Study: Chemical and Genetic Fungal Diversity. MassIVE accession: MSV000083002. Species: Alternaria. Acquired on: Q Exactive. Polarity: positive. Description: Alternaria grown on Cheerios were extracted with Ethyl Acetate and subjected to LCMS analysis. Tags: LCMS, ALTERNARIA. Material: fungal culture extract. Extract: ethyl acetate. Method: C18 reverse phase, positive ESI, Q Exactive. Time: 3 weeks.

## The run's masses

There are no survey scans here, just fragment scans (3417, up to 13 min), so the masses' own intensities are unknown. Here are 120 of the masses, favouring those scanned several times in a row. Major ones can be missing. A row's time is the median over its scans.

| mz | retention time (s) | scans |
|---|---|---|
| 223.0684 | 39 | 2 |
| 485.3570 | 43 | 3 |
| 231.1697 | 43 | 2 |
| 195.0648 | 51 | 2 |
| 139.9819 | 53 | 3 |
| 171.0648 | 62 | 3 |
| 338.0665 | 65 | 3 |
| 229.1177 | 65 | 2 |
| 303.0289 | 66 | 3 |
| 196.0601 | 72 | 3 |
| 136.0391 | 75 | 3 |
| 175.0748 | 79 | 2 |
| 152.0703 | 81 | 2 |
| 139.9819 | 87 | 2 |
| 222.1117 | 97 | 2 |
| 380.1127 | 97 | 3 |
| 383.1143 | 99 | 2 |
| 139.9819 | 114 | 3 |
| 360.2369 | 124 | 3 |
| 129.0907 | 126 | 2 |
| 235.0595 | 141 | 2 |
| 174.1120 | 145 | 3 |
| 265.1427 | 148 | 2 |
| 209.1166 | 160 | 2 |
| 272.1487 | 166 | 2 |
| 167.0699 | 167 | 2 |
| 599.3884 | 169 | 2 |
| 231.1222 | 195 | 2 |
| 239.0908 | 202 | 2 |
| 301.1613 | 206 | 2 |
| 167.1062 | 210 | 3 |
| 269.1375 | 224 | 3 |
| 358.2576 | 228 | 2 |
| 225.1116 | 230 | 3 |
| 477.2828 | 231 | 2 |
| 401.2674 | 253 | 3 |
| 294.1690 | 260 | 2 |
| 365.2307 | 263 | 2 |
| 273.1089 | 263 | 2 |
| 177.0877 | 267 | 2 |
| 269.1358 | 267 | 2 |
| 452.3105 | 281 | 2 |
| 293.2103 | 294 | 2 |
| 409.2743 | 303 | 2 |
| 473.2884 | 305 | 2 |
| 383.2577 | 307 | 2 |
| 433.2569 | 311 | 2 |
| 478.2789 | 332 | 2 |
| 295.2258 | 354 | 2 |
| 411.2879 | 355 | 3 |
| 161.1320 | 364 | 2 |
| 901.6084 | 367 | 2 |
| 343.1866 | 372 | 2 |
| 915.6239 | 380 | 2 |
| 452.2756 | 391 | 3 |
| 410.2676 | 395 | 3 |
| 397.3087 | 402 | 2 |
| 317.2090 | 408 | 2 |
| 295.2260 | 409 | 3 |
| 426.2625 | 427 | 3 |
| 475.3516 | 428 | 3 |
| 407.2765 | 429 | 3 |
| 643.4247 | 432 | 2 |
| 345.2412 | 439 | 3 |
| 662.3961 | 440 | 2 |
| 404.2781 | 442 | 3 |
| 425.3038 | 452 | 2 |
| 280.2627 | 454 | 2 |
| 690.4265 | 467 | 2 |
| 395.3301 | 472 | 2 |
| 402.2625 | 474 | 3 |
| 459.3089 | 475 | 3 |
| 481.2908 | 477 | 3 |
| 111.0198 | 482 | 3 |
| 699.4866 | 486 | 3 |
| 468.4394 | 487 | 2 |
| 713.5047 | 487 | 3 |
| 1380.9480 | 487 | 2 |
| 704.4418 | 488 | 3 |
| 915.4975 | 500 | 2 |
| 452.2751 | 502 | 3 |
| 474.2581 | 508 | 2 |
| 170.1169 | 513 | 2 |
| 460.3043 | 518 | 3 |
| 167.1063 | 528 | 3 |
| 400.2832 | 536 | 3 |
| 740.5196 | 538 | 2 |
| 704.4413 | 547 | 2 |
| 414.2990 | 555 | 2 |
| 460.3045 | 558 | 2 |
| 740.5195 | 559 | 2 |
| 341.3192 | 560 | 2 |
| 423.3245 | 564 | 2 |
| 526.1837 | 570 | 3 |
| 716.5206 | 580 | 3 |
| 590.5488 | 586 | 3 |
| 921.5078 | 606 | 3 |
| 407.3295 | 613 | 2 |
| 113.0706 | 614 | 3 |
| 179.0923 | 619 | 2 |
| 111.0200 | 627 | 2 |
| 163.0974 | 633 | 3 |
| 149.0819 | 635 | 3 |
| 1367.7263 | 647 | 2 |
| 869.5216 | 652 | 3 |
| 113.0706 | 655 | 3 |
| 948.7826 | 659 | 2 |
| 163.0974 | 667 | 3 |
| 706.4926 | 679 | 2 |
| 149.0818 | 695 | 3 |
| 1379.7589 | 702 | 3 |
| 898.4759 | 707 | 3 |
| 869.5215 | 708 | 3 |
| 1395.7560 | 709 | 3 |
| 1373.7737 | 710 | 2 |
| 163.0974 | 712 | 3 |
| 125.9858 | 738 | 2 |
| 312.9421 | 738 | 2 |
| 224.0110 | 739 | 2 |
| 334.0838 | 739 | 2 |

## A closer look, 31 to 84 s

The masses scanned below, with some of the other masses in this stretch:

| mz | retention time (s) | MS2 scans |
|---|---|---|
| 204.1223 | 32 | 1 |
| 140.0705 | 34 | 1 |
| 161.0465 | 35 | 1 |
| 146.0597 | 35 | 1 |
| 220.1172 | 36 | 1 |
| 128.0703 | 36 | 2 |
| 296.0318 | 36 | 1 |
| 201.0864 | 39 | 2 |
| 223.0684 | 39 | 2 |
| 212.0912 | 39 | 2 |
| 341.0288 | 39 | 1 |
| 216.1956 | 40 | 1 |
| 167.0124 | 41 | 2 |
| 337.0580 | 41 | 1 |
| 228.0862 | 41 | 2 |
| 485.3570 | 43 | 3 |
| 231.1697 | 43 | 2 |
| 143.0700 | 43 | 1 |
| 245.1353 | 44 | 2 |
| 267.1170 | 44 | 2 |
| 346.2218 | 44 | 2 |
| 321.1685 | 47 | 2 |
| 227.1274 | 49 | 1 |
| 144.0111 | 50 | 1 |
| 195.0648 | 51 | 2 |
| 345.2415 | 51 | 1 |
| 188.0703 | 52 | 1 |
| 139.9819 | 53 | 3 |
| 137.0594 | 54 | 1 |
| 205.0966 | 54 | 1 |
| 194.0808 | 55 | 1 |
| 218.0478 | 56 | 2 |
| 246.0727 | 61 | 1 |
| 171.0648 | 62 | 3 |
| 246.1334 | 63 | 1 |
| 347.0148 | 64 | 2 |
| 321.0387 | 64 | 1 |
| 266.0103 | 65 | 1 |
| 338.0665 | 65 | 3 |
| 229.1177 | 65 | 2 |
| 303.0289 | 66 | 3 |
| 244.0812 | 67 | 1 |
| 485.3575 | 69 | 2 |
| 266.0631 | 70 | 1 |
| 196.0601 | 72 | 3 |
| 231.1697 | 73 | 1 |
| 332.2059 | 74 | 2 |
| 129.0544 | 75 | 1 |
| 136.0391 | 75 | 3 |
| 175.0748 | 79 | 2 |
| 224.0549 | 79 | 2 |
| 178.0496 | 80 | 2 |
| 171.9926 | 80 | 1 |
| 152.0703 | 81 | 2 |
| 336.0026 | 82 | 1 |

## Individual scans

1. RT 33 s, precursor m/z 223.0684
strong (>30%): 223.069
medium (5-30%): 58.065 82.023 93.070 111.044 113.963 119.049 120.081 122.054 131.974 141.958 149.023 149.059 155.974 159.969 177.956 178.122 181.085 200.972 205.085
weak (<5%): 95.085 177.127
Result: Composition C8H12N2NaO4+; not identified further. This ion alone may not settle the call.

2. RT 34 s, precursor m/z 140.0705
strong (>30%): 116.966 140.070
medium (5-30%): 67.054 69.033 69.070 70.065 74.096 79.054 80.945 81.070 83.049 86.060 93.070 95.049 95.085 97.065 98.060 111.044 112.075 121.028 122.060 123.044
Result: Composition C7H10NO2+; not identified further. Possibly formed in the source. Estimated probability 0.96.
Peak assignments:
67.054 C5H7+ (C2H3NO2 lost)
69.033 C4H5O+ (C3H5NO lost)
69.070 C5H9+ (C2HNO2 lost)
70.065 C4H8N+ (C3H2O2 lost)
79.054 C6H7+ (CH3NO2 lost)
81.070 C6H9+ (CHNO2 lost)
83.049 C5H7O+ (C2H3NO lost)
86.060 C4H8NO+ (C3H2O lost)
95.049 C6H7O+ (CH3NO lost)
97.065 C6H9O+ (HNCO lost)
98.060 C5H8NO+ (C2H2O lost)
111.044 C6H7O2+ (CH3N lost)
112.075 C6H10NO+ (CO lost)
122.060 C7H8NO+ (H2O lost)
123.044 C7H7O2+ (NH3 lost)
140.070 C7H10NO2+ (precursor)

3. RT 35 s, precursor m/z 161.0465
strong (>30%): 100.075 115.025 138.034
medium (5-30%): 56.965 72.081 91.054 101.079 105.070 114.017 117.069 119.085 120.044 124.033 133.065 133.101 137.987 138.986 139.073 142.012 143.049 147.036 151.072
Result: Low-mass fragments fit 100.075 C5H10NO+, 91.054 C7H7+, 72.081 C4H10N+.

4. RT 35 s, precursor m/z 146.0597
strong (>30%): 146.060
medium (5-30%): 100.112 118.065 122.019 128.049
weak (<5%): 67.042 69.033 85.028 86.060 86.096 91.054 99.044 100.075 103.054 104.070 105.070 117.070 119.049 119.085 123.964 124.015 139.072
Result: Ion formula probably C9H8NO+.

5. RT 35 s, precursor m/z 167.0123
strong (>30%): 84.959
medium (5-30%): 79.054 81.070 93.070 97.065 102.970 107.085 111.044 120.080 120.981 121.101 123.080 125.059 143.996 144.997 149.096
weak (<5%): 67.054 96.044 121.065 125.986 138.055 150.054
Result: Likely inorganic or metal-containing ion. This scan alone may not settle the call. Estimated probability 0.78.

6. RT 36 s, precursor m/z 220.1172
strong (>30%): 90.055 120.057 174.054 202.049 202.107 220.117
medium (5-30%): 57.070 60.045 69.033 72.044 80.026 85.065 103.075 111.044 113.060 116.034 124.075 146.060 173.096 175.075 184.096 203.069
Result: Tentatively pantothenic acid, CC(C)(CO)C(O)C(=O)NCCC(=O)O or a related isomer (C9H17NO5, [M+H]+). Estimated probability 0.70.
Ranked candidates for C9H17NO5 [M+H]+:
0.48 pantothenic acid, CC(C)(CO)C(O)C(=O)NCCC(=O)O
0.04 3-[(2,4-dihydroxy-4-methylpentanoyl)amino]propanoic acid, CC(C)(O)CC(O)C(=O)NCCC(=O)O
0.48 not listed
Peak assignments:
57.070 C4H9+
60.045 C2H6NO+
69.033 C4H5O+
72.044 C3H6NO+
80.026 C5H4O+•
85.065 C5H9O+
90.055 C3H8NO2+
103.075 C5H11O2+
111.044 C6H7O2+
113.060 C6H9O2+
116.034 C4H6NO3+
120.057 C8H8O+•
124.075 C7H10NO+
184.096 C9H14NO3+ (2 H2O lost)
202.107 C9H16NO4+ (H2O lost)
220.117 C9H18NO5+ (precursor)

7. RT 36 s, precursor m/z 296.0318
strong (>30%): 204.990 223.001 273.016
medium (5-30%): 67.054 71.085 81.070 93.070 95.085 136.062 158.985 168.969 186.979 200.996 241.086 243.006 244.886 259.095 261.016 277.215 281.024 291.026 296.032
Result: Low-mass fragments fit 95.085 C7H11+, 93.070 C7H9+, 81.070 C6H9+, 71.085 C5H11+, 67.054 C5H7+.

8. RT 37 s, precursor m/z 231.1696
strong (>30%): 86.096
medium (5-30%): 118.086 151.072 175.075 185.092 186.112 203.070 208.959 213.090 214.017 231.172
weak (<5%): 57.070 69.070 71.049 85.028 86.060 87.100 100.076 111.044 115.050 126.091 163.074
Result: Tentatively ValylIsoleucine, CCC(C)C(NC(=O)C(N)C(C)C)C(=O)O or a related isomer (C11H22N2O3, [M+H]+). Estimated probability 0.58. Class: Carboxylic acids and derivatives.
Peak assignments:
69.070 C5H9+
85.028 C4H5O2+
86.096 C5H12N+
111.044 C6H7O2+
118.086 C5H12NO2+
186.112 C9H16NO3+ (C2H7N lost)
231.172 C11H23N2O3+ (precursor)

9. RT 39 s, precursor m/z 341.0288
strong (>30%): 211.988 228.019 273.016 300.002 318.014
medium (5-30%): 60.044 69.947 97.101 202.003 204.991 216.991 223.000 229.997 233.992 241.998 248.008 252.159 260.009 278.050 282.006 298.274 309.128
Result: Neutral losses: C5H7NO3 to 211.988. Low-mass fragments fit 97.101 C7H13+, 60.044 C2H6NO+.

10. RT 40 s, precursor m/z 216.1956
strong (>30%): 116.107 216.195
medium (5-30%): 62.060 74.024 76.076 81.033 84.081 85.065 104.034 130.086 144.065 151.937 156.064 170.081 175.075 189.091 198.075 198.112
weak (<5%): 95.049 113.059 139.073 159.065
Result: C12H26NO2+; most likely C12H25NO2 as [M+H]+. No structure assigned. Estimated probability 0.76.
Peak assignments:
62.060 C2H8NO+
74.024 C2H4NO2+
76.076 C3H10NO+
81.033 C5H5O+
84.081 C5H10N+
85.065 C5H9O+
95.049 C6H7O+
113.059 C6H9O2+
116.107 C6H14NO+
130.086 C6H12NO2+ (C6H14 lost)
216.195 C12H26NO2+ (precursor)

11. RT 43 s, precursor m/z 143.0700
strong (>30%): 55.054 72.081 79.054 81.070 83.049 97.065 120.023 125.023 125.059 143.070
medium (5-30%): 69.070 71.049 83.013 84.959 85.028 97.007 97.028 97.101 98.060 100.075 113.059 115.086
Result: Composition C7H11O3+; not identified further. Estimated probability 0.99.
Peak assignments:
55.054 C4H7+ (C3H4O3 lost)
69.070 C5H9+ (C2H2O3 lost)
71.049 C4H7O+ (C3H4O2 lost)
79.054 C6H7+ (CH2O2 + H2O lost)
81.070 C6H9+ (CH2O3 lost)
83.013 C4H3O2+ (C3H8O lost)
83.049 C5H7O+ (C2H4O2 lost)
85.028 C4H5O2+ (C3H6O lost)
97.028 C5H5O2+ (C2H6O lost)
97.065 C6H9O+ (CH2O2 lost)
113.059 C6H9O2+ (CH2O lost)
125.059 C7H9O2+ (H2O lost)
143.070 C7H11O3+ (precursor)

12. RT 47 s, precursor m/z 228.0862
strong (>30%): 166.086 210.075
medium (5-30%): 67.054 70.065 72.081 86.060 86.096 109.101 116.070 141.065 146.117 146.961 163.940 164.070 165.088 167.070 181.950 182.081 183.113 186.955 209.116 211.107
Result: C10H14NO5+; most likely C10H13NO5 as [M+H]+. No structure assigned. Estimated probability 0.81.
Peak assignments:
67.054 C5H7+
70.065 C4H8N+
72.081 C4H10N+
86.060 C4H8NO+
109.101 C8H13+
116.070 C5H10NO2+
164.070 C9H10NO2+ (CH2O2 + H2O lost)
166.086 C9H12NO2+ (CH2O3 lost)
167.070 C9H11O3+ (CH3NO2 lost)
182.081 C9H12NO3+ (CH2O2 lost)
210.075 C10H12NO4+ (H2O lost)

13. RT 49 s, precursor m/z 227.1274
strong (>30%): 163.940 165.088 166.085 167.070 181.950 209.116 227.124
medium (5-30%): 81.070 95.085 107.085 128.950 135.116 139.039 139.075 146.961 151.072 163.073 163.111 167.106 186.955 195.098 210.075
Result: C12H19O4+; most likely C12H18O4 as [M+H]+. No structure assigned.

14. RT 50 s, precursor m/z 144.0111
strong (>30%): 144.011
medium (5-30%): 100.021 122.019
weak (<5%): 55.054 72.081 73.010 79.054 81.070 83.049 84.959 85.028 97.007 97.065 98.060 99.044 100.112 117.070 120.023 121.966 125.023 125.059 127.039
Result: Neutral losses: CO2 to 100.021. Low-mass fragments fit 85.028 C4H5O2+.

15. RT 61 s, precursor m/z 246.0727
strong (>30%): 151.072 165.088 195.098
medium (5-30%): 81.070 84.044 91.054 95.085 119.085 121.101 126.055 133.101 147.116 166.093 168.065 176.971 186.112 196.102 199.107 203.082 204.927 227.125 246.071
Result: Composition C11H13NNaO4+; not identified further. This ion alone may not settle the call. Some main peaks are unassigned, so the spectrum may be mixed.

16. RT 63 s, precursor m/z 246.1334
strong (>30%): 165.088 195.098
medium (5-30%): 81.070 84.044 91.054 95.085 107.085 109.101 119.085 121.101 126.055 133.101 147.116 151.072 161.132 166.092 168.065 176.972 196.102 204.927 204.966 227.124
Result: Low-mass fragments fit 126.055 C6H8NO2+, 109.101 C8H13+, 107.085 C8H11+, 95.085 C7H11+, 84.044 C4H6NO+, 81.070 C6H9+.

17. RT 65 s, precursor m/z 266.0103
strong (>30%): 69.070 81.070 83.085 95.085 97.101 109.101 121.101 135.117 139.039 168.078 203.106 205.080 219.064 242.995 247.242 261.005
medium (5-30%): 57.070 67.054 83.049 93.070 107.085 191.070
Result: Low-mass fragments fit 139.039 C7H7O3+, 57.070 C4H9+.

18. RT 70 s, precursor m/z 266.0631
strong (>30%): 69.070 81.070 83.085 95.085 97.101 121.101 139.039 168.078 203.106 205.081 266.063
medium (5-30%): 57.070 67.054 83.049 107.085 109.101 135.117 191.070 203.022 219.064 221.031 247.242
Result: Low-mass fragments fit 139.039 C7H7O3+, 83.085 C6H11+, 83.049 C5H7O+, 81.070 C6H9+, 69.070 C5H9+, 67.054 C5H7+, 57.070 C4H9+.

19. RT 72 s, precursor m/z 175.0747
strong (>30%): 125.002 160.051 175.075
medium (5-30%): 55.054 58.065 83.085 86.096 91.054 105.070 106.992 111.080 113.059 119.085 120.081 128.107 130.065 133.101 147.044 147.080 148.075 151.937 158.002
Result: Neutral losses: CO to 147.080, C2H4 to 147.044. Low-mass fragments fit 130.065 C9H8N+, 128.107 C7H14NO+, 119.085 C9H11+, 111.080 C7H11O+, 105.070 C8H9+, 91.054 C7H7+, 86.096 C5H12N+, 83.085 C6H11+, 58.065 C3H8N+, 55.054 C4H7+. Commonly read as 130.065 (indole methylene), 91.054 (benzyl or tropylium), 86.096 (leucine or isoleucine immonium), though other structures fit.

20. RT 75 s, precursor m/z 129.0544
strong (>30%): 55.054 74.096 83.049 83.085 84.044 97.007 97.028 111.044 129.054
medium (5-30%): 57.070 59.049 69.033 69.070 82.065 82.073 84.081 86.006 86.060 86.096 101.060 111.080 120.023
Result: Neutral losses: H2O to 111.044, CH4O to 97.028, CH2O2 to 83.049, C2H2O3 to 55.054. Low-mass fragments fit 111.044 C6H7O2+, 101.060 C5H9O2+, 97.028 C5H5O2+, 84.044 C4H6NO+, 83.049 C5H7O+, 69.070 C5H9+, 69.033 C4H5O+, 59.049 C3H7O+, 57.070 C4H9+, 55.054 C4H7+. Commonly read as 84.044 (glutamate or glutamine fragment), though other structures fit.

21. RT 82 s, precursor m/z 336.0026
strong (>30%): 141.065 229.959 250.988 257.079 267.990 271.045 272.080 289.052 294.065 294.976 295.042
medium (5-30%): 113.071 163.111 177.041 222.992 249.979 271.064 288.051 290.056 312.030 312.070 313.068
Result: Low-mass fragments fit 113.071 C5H9N2O+.

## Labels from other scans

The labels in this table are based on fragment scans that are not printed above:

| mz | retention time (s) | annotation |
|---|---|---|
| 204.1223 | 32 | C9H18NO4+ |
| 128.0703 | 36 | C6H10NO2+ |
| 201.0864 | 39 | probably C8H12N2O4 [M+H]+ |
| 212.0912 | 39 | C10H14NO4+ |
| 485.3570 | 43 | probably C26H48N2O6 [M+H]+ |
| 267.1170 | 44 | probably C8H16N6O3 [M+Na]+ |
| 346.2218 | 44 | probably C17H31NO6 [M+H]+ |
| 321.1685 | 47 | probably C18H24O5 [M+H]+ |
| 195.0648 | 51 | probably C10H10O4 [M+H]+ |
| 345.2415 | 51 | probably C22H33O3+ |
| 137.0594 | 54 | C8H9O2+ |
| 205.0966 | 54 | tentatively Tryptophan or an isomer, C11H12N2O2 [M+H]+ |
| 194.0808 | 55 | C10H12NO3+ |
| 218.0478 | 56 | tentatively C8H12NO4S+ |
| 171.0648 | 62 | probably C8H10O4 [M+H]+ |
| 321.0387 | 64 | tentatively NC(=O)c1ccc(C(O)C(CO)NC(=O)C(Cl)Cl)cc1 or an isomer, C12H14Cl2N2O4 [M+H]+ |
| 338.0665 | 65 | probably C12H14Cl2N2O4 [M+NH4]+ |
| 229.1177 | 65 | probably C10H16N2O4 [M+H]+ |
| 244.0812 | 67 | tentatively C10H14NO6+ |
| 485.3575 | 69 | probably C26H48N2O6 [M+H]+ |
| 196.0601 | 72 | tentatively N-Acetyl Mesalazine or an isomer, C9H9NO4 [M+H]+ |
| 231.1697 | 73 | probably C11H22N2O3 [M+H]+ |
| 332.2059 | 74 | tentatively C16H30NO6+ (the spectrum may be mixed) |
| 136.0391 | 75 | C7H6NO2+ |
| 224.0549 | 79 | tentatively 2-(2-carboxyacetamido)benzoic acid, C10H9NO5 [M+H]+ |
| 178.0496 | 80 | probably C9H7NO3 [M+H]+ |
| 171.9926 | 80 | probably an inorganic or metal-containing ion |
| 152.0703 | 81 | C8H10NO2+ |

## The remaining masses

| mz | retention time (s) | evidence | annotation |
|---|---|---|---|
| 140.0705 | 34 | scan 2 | C7H10NO2+ |
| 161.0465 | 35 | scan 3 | no label |
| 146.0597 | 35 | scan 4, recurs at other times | tentatively C9H8NO+ (perhaps background, or a peak's tail) |
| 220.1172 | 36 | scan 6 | tentatively pantothenic acid or an isomer, C9H17NO5 [M+H]+ |
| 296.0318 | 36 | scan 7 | no label |
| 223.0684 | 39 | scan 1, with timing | probably [M+Na]+ of the molecule that gives 201.0864 (C8H12N2O4) |
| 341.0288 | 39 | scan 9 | no label |
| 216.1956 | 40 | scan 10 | probably C12H25NO2 [M+H]+ |
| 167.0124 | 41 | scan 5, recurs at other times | probably an inorganic or metal-containing ion (perhaps background, or a peak's tail) |
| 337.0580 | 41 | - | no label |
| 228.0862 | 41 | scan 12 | probably C10H13NO5 [M+H]+ |
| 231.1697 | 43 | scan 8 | tentatively ValylIsoleucine or an isomer, C11H22N2O3 [M+H]+ |
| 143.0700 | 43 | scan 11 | C7H11O3+ |
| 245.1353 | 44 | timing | probably [M+H]+ of the molecule that gives 267.1170 (C8H16N6O3) |
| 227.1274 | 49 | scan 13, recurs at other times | probably C12H18O4 [M+H]+ (perhaps background, or a peak's tail) |
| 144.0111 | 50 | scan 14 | no label |
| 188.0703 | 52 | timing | probably [M+H-NH3]+ of the molecule that gives 205.0966 (tentatively Tryptophan or an isomer) |
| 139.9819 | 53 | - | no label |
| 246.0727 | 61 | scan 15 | probably C11H13NNaO4+ (the spectrum may be mixed) |
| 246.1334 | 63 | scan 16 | no label |
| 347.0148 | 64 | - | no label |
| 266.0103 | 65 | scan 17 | no label |
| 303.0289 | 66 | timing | probably [M+H-H2O]+ of the molecule that gives 321.0387 (tentatively NC(=O)c1ccc(C(O)C(CO)NC(=O)C(Cl)Cl)cc1 or an isomer) |
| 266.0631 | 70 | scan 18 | no label |
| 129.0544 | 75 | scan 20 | no label |
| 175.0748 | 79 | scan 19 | no label |
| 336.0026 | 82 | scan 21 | no label |

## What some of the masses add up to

- At 39 s, 2 masses probably come from one molecule, C8H12N2O4: 201.0864 [M+H]+ and 223.0684 [M+Na]+.
- At 44 s, 2 masses probably come from one molecule, C8H16N6O3: 267.1170 [M+Na]+ and 245.1353 [M+H]+.
- At 54 s, 2 masses probably come from one molecule, tentatively Tryptophan or an isomer (C11H12N2O2): 205.0966 [M+H]+ and 188.0703 [M+H-NH3]+.
- At 64 s, 2 masses probably come from one molecule, tentatively NC(=O)c1ccc(C(O)C(CO)NC(=O)C(Cl)Cl)cc1 or an isomer (C12H14Cl2N2O4): 321.0387 [M+H]+ and 303.0289 [M+H-H2O]+.